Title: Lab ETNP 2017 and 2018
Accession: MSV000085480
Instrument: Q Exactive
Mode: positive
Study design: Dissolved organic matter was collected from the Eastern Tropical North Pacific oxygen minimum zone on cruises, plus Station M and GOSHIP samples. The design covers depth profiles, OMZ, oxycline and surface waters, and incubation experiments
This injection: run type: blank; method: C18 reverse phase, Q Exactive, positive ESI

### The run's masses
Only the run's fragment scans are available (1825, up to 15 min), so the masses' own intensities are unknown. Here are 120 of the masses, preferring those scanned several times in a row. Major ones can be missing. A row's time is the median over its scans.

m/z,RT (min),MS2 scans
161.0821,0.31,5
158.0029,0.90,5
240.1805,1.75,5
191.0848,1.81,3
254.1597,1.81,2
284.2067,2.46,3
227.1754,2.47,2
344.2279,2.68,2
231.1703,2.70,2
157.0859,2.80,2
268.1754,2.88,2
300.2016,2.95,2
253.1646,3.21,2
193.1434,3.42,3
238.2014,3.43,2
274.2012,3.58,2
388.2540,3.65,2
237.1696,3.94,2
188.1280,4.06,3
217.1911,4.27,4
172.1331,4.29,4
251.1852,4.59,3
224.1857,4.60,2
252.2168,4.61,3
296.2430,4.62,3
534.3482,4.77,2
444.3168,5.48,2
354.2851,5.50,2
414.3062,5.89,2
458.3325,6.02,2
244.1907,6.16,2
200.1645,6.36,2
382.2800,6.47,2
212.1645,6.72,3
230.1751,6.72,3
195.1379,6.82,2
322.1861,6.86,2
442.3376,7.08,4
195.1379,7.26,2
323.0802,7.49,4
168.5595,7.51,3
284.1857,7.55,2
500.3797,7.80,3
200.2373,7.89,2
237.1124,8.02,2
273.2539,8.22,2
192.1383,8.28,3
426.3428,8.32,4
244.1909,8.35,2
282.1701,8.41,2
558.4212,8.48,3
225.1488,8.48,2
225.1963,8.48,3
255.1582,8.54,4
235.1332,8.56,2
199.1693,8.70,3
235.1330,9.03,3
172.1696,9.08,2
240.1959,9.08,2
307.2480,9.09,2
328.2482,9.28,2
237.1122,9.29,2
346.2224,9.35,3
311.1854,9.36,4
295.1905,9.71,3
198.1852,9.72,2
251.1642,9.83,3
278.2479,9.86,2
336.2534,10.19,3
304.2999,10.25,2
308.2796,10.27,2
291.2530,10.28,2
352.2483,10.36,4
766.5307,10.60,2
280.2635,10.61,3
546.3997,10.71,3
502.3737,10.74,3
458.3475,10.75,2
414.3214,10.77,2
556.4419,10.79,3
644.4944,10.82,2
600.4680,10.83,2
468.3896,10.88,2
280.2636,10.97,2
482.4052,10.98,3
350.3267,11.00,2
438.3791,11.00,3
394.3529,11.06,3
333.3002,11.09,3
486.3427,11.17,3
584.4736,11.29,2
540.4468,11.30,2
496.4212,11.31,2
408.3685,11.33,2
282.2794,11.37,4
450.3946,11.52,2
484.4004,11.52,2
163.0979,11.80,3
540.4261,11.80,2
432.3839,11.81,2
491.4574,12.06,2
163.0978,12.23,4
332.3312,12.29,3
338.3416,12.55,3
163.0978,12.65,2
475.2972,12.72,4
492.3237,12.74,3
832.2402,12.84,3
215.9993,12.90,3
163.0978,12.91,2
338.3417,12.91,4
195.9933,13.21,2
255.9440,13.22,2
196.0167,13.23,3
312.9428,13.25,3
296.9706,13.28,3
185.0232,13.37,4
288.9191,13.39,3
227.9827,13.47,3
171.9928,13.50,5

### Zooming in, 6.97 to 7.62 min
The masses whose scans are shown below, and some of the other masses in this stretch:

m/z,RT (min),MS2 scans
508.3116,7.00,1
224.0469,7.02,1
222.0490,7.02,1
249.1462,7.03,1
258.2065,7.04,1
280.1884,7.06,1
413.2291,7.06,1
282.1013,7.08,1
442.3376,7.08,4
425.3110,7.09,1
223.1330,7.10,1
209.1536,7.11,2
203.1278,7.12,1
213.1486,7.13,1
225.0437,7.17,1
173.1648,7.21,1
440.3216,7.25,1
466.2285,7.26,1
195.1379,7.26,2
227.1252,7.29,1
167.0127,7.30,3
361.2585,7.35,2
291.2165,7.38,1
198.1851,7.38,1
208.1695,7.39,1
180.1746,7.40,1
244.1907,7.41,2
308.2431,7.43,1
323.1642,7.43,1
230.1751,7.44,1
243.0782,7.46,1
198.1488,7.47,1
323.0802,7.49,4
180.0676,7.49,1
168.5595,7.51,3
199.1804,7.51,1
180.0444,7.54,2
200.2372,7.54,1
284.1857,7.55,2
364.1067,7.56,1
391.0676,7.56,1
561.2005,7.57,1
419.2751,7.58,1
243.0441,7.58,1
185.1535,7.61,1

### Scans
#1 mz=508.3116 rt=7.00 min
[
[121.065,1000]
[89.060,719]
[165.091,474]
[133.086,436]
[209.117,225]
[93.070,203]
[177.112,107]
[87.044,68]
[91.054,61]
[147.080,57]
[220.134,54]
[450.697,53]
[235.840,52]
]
[M+NH4]+ of C24H42O10, probably OCCOCCOCCOCCOCCOCCOCCOCCOCCOc1ccccc1. Likely class: Phenol ethers.
Fragment ions:
- 87.044 C4H7O2+
- 89.060 C4H9O2+
- 91.054 C7H7+
- 93.070 C7H9+
- 121.065 C8H9O+
- 133.086 C6H13O3+
- 147.080 C10H11O+
- 165.091 C10H13O2+
- 177.112 C8H17O4+
- 209.117 C12H17O3+
- 220.134 C13H18NO2+
Chance of each structure for C24H42O10 [M+NH4]+:
- OCCOCCOCCOCCOCCOCCOCCOCCOCCOc1ccccc1 (76%)
- none of these (24%)

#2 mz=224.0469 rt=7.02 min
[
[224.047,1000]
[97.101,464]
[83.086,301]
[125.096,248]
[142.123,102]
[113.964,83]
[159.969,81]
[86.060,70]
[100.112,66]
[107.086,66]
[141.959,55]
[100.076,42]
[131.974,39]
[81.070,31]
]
Fragments with one fitting formula: 107.086 C8H11+, 86.060 C4H8NO+, 81.070 C6H9+. No confident formula. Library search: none.

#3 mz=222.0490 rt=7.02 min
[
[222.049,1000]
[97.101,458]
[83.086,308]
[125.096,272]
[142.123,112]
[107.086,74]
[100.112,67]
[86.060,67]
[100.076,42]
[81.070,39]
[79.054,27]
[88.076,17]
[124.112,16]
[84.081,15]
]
Tentatively 8-bromooctanamide, NC(=O)CCCCCCCBr (C8H16BrNO, [M+H]+).
Fragment ions:
- 79.054 C6H7+
- 81.070 C6H9+
- 83.086 C6H11+
- 86.060 C4H8NO+
- 97.101 C7H13+
- 100.076 C5H10NO+
- 100.112 C6H14N+
- 107.086 C8H11+
- 142.123 C8H16NO+
- 222.049 precursor
Chance of each structure for C8H16BrNO [M+H]+:
- 8-bromooctanamide, NC(=O)CCCCCCCBr (51%)
- none of these (49%)

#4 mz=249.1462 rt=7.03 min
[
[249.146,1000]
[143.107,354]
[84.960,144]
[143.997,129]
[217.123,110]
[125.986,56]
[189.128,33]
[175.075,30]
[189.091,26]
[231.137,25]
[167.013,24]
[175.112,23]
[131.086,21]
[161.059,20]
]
Fragments with one fitting formula: 143.107 C8H15O2+. No confident formula. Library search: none.

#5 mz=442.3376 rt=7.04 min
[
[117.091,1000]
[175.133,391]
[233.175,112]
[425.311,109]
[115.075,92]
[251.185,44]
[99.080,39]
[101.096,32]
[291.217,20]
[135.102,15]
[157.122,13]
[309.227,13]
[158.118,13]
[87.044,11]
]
[M+NH4]+ of C21H44O8, probably PPG (7), CC(O)COC(C)COC(C)COC(C)COC(C)COC(C)COC(C)CO.
Fragment ions:
- 115.075 C6H11O2+
- 117.091 C6H13O2+
- 175.133 C9H19O3+
- 233.175 C12H25O4+
- 251.185 C12H27O5+
- 425.311 C21H45O8+
Chance of each structure for C21H44O8 [M+NH4]+:
- PPG (7), CC(O)COC(C)COC(C)COC(C)COC(C)COC(C)COC(C)CO (76%)
- CC(O)COCC(C)OCC(C)OCC(C)OCC(C)OCC(C)OCC(C)O (4%)
- none of these (20%)

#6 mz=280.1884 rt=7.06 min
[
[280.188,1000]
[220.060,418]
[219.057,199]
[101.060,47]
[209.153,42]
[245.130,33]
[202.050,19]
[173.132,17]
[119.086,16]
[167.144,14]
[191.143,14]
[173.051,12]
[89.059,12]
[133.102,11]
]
The ion is C14H27NNaO3+. This ion alone may not settle the call.

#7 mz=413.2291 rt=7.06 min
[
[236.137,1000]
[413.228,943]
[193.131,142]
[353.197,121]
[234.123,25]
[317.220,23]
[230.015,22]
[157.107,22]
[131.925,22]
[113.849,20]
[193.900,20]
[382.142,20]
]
Ranked ion formulas (unconfirmed): C21H37N2O2S2+ 0.10. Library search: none.

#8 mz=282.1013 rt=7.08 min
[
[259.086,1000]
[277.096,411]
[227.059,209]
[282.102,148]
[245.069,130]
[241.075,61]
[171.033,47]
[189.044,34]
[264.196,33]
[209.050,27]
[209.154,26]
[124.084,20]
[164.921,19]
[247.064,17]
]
Likely metal adduct ion.

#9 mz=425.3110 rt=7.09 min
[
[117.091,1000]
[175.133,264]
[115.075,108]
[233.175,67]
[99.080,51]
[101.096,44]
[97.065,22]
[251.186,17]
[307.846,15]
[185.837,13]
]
Appears at about the same time as scan 5, and the two masses fit one molecule, C21H44O8, as [M+NH4]+ there and [M+H]+ here. Tentatively PPG (7), CC(O)COC(C)COC(C)COC(C)COC(C)COC(C)COC(C)CO (C21H44O8, [M+H]+). Likely class: Organooxygen compounds.
Fragment ions:
- 99.080 C6H11O+
- 101.096 C6H13O+
- 115.075 C6H11O2+
- 117.091 C6H13O2+
- 175.133 C9H19O3+
- 233.175 C12H25O4+
Chance of each structure for C21H44O8 [M+H]+:
- PPG (7), CC(O)COC(C)COC(C)COC(C)COC(C)COC(C)COC(C)CO (69%)
- CC(O)COCC(C)OCC(C)OCC(C)OCC(C)OCC(C)OCC(C)O (7%)
- OCCCOCCCOCCCOCCCOCCCOCCCOCCCO (6%)
- none of these (18%)

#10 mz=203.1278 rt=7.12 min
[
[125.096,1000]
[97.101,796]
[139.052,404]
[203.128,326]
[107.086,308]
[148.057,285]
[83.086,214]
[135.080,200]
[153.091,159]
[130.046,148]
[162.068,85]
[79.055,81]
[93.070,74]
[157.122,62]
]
Tentatively COC(=O)CCCCCCCC(=O)O or a related isomer (C10H18O4, [M+H]+).
Fragment ions:
- 79.055 C6H7+
- 83.086 C6H11+
- 93.070 C7H9+
- 97.101 C7H13+
- 107.086 C8H11+
- 125.096 C8H13O+
- 135.080 C9H11O+
- 153.091 C9H13O2+
- 157.122 C9H17O2+
- 203.128 precursor
Chance of each structure for C10H18O4 [M+H]+:
- COC(=O)CCCCCCCC(=O)O (34%)
- Sebacic acid, O=C(O)CCCCCCCCC(=O)O (10%)
- none of these (56%)

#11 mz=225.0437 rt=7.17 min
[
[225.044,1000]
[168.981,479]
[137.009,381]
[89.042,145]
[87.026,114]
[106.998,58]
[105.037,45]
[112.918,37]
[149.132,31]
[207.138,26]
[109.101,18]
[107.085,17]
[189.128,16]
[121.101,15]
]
Neutral losses: C4H8 to 168.981. No confident formula. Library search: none.

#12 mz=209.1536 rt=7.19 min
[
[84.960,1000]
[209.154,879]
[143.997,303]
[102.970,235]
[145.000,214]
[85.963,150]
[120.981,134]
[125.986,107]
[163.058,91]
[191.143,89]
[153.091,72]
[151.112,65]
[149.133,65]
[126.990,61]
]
The ion is C13H21O2+. A better scan would help confirm this. Some main peaks are unassigned, so the spectrum may be mixed.

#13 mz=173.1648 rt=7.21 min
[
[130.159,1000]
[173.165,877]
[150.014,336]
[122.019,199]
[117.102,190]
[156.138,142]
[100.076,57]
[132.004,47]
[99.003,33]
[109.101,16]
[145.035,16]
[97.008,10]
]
Tentatively 1,1-dibutylurea, CCCCN(CCCC)C(N)=O (C9H20N2O, [M+H]+).
Fragment ions:
- 100.076 C5H10NO+
- 117.102 C5H13N2O+
- 130.159 C8H20N+
- 156.138 C9H18NO+
- 173.165 precursor
Chance of each structure for C9H20N2O [M+H]+:
- 1,1-dibutylurea, CCCCN(CCCC)C(N)=O (52%)
- none of these (48%)

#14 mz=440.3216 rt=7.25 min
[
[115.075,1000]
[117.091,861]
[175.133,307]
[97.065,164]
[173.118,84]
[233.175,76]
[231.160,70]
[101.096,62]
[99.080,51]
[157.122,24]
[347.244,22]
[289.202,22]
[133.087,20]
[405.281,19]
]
C21H46NO8+; most likely C21H42O8 as [M+NH4]+. No structure assigned.
Fragment ions:
- 97.065 C6H9O+
- 99.080 C6H11O+
- 101.096 C6H13O+
- 115.075 C6H11O2+
- 117.091 C6H13O2+
- 173.118 C9H17O3+
- 175.133 C9H19O3+
- 231.160 C12H23O4+
- 233.175 C12H25O4+
Chance of each structure for C21H42O8 [M+NH4]+:
- CC(O)COC(C)COC(C)COC(C)COC(C)COC(C)COCC1CO1 (in silico) (13%)
- none of these (87%)

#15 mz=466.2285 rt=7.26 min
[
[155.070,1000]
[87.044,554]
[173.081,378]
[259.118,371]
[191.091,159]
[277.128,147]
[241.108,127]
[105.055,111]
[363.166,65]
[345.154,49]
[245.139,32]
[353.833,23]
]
[M+NH4]+ of C20H32O11, probably CC(O)CC(=O)OC(C)CC(=O)OC(C)CC(=O)OC(C)CC(=O)OC(C)CC(=O)O.
Fragment ions:
- 87.044 C4H7O2+
- 105.055 C4H9O3+
- 155.070 C8H11O3+
- 173.081 C8H13O4+
- 191.091 C8H15O5+
- 241.108 C12H17O5+
- 259.118 C12H19O6+
- 277.128 C12H21O7+
- 345.154 C16H25O8+
Chance of each structure for C20H32O11 [M+NH4]+:
- CC(O)CC(=O)OC(C)CC(=O)OC(C)CC(=O)OC(C)CC(=O)OC(C)CC(=O)O (74%)
- none of these (26%)

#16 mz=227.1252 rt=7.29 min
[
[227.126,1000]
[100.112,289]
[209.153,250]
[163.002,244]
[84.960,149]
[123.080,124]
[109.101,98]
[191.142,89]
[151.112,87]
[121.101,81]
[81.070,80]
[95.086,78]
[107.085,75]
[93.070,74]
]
Tentative composition C10H20NaO4+. A better scan would help confirm this.

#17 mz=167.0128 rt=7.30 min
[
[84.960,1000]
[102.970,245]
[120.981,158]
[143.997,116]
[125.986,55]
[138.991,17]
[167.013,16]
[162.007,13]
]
Likely inorganic or metal-containing ion.

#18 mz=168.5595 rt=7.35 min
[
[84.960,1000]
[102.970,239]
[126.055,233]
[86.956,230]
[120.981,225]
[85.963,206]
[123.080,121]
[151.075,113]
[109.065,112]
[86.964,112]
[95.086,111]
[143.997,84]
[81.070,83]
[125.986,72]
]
Likely inorganic or metal-containing ion. A better scan would help confirm this.

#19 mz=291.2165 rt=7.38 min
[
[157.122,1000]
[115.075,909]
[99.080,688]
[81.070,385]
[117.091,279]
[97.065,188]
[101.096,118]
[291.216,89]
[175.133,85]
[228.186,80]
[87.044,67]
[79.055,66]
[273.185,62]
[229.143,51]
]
Tentative composition C15H31O5+.
Fragment ions:
- 79.055 C6H7+
- 81.070 C6H9+
- 87.044 C4H7O2+
- 97.065 C6H9O+
- 99.080 C6H11O+
- 101.096 C6H13O+
- 115.075 C6H11O2+
- 117.091 C6H13O2+
- 157.122 C9H17O2+
- 175.133 C9H19O3+
- 229.143 C12H21O4+
- 291.216 precursor

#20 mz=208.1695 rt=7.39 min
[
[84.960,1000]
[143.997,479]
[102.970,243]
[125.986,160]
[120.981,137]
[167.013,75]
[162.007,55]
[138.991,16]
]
Tentative composition C13H22NO+. This ion alone may not settle the call. Some main peaks are unassigned, so the spectrum may be mixed.

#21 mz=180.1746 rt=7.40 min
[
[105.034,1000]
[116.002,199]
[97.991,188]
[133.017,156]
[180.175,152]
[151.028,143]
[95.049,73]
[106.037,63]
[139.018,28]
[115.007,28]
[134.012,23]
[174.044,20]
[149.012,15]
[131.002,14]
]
The ion is C12H22N+. A better scan would help confirm this. Some main peaks are unassigned, so the spectrum may be mixed.

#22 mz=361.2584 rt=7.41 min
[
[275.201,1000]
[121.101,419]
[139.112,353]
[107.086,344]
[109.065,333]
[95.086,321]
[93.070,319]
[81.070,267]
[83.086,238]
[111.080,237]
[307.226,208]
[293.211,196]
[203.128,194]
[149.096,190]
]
Tentatively the lipid FA 18:1;O4 methyl ester (C19H36O6, [M+H]+).
Fragment ions:
- 81.070 C6H9+
- 83.086 C6H11+
- 93.070 C7H9+
- 95.086 C7H11+
- 107.086 C8H11+
- 109.065 C7H9O+
- 111.080 C7H11O+
- 121.101 C9H13+
- 139.112 C9H15O+
- 149.096 C10H13O+
- 203.128 C10H19O4+
- 275.201 C18H27O2+
- 293.211 C18H29O3+
- 307.226 C19H31O3+

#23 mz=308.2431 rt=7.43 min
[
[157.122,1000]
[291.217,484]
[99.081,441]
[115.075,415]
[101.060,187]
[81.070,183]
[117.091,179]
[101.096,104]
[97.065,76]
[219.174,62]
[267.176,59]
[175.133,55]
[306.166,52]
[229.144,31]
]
C15H34NO5+; most likely C15H30O5 as [M+NH4]+. No structure assigned.
Fragment ions:
- 81.070 C6H9+
- 97.065 C6H9O+
- 99.081 C6H11O+
- 101.060 C5H9O2+
- 101.096 C6H13O+
- 115.075 C6H11O2+
- 117.091 C6H13O2+
- 157.122 C9H17O2+
- 175.133 C9H19O3+
- 219.174 C15H23O+
- 291.217 C15H31O5+

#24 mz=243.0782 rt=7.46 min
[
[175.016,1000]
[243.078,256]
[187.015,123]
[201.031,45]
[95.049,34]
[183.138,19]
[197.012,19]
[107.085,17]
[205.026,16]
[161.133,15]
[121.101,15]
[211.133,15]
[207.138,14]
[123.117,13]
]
C11H16O4P+; most likely C11H15O4P as [M+H]+. No structure assigned. Likely class: Organic phosphoric acids and derivatives.
Fragment ions:
- 175.016 C6H8O4P+
- 187.015 C7H8O4P+
- 201.031 C8H10O4P+
- 243.078 precursor
Chance of each structure for C11H15O4P [M+H]+:
- CC1(C)COP(=O)(Oc2ccccc2)OC1 (52%)
- none of these (48%)

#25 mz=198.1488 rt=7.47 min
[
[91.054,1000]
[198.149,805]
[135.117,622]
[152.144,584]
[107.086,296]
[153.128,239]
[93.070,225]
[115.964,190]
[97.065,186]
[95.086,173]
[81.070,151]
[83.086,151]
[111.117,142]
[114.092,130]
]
The ion is C11H20NO2+. A better scan would help confirm this.
Fragment ions:
- 81.070 C6H9+
- 83.086 C6H11+
- 91.054 C7H7+
- 93.070 C7H9+
- 95.086 C7H11+
- 97.065 C6H9O+
- 107.086 C8H11+
- 111.117 C8H15+
- 114.092 C6H12NO+
- 135.117 C10H15+
- 152.144 C10H18N+
- 153.128 C10H17O+
- 198.149 precursor

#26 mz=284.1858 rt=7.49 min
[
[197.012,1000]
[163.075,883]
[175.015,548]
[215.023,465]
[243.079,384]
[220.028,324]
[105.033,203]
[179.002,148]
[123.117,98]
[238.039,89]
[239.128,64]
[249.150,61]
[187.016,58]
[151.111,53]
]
C15H26NO4+; most likely C15H22O4 as [M+NH4]+. No structure assigned. Some main peaks are unassigned, so the spectrum may be mixed.

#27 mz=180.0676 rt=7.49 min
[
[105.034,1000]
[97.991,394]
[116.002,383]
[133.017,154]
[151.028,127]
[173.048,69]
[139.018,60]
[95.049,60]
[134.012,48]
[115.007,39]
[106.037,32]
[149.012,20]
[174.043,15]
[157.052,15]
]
Likely calcium adduct ion: CaC6H15NONa+.

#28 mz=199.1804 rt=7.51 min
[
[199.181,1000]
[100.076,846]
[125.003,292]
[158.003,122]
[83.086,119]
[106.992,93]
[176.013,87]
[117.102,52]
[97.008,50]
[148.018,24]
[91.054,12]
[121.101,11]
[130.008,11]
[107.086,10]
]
C11H23N2O+; most likely C11H22N2O as [M+H]+. No structure assigned.
Fragment ions:
- 83.086 C6H11+
- 100.076 C5H10NO+
- 117.102 C5H13N2O+
- 199.181 precursor

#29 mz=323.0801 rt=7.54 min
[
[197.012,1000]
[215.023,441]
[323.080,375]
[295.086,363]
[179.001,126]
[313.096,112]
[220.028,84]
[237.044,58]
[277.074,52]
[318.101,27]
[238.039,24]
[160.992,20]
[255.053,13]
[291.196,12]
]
Likely metal adduct ion.

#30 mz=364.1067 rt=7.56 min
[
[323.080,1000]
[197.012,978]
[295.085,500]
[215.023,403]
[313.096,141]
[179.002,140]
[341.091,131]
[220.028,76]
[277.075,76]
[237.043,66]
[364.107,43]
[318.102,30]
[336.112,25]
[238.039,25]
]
Likely metal adduct ion.

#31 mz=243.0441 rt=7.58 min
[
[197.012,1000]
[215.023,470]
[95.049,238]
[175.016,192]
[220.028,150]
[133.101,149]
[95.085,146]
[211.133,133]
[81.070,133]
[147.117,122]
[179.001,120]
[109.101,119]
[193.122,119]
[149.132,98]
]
Fragments with one fitting formula: 95.085 C7H11+, 95.049 C6H7O+, 81.070 C6H9+. No confident formula. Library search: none.

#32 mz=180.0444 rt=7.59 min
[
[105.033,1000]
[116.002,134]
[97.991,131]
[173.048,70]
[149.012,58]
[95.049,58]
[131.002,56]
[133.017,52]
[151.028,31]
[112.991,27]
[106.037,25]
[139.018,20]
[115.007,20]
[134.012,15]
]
Likely calcium adduct ion: CaC6H10N3O+. A better scan would help confirm this.

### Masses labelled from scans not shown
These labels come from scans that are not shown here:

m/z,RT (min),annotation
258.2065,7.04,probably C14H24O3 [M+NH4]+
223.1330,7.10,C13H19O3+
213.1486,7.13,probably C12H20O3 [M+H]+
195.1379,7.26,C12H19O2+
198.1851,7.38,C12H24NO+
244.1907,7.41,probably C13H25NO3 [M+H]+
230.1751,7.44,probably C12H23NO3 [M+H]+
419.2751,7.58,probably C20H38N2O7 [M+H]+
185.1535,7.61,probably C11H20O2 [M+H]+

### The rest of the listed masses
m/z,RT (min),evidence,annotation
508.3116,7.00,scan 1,"likely OCCOCCOCCOCCOCCOCCOCCOCCOCCOc1ccccc1, C24H42O10 [M+NH4]+, usually a lab contaminant"
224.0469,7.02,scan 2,not assigned
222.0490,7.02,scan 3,"tentatively 8-bromooctanamide, C8H16BrNO [M+H]+"
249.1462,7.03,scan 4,not assigned
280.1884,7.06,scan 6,probably C14H27NNaO3+
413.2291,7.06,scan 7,not assigned
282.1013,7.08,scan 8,probably a metal adduct ion
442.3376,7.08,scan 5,"likely PPG (7), C21H44O8 [M+NH4]+, usually a lab contaminant"
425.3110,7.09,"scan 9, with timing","probably [M+H]+ of the molecule that gives 442.3376 (likely PPG (7)), usually a lab contaminant"
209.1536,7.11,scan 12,probably C13H21O2+ (the spectrum may be mixed)
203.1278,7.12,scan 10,"tentatively COC(=O)CCCCCCCC(=O)O or an isomer, C10H18O4 [M+H]+"
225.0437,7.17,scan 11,not assigned
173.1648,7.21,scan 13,"tentatively 1,1-dibutylurea, C9H20N2O [M+H]+"
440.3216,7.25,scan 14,probably C21H42O8 [M+NH4]+
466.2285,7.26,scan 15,"likely CC(O)CC(=O)OC(C)CC(=O)OC(C)CC(=O)OC(C)CC(=O)OC(C)CC(=O)O, C20H32O11 [M+NH4]+"
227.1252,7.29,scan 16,tentatively C10H20NaO4+
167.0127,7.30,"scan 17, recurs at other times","probably an inorganic or metal-containing ion (perhaps background, or a peak's tail)"
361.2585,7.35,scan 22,"tentatively FA 18:1;O4 methyl ester, C19H36O6 [M+H]+"
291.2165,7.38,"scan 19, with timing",probably [M+H]+ of the molecule that gives 308.2431 (C15H30O5)
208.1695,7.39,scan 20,tentatively C13H22NO+ (the spectrum may be mixed)
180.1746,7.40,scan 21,probably C12H22N+ (the spectrum may be mixed)
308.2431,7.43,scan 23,probably C15H30O5 [M+NH4]+
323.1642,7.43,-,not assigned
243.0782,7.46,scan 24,probably C11H15O4P [M+H]+
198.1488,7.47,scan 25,probably C11H20NO2+
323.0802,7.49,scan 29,probably a metal adduct ion
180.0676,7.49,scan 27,probably a calcium adduct ion
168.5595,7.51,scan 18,probably an inorganic or metal-containing ion
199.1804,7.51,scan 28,probably C11H22N2O [M+H]+
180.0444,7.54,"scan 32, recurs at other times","probably a calcium adduct ion (perhaps background, or a peak's tail)"
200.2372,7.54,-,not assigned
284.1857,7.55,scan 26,probably C15H22O4 [M+NH4]+ (the spectrum may be mixed)
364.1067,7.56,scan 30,probably a metal adduct ion
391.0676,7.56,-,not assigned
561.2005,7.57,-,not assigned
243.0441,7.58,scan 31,not assigned

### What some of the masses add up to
- At 7.08 min, 2 masses probably come from one molecule, likely PPG (7) (C21H44O8), usually a lab contaminant: 442.3376 [M+NH4]+ and 425.3110 [M+H]+.
- At 7.43 min, 2 masses probably come from one molecule, C15H30O5: 308.2431 [M+NH4]+ and 291.2165 [M+H]+.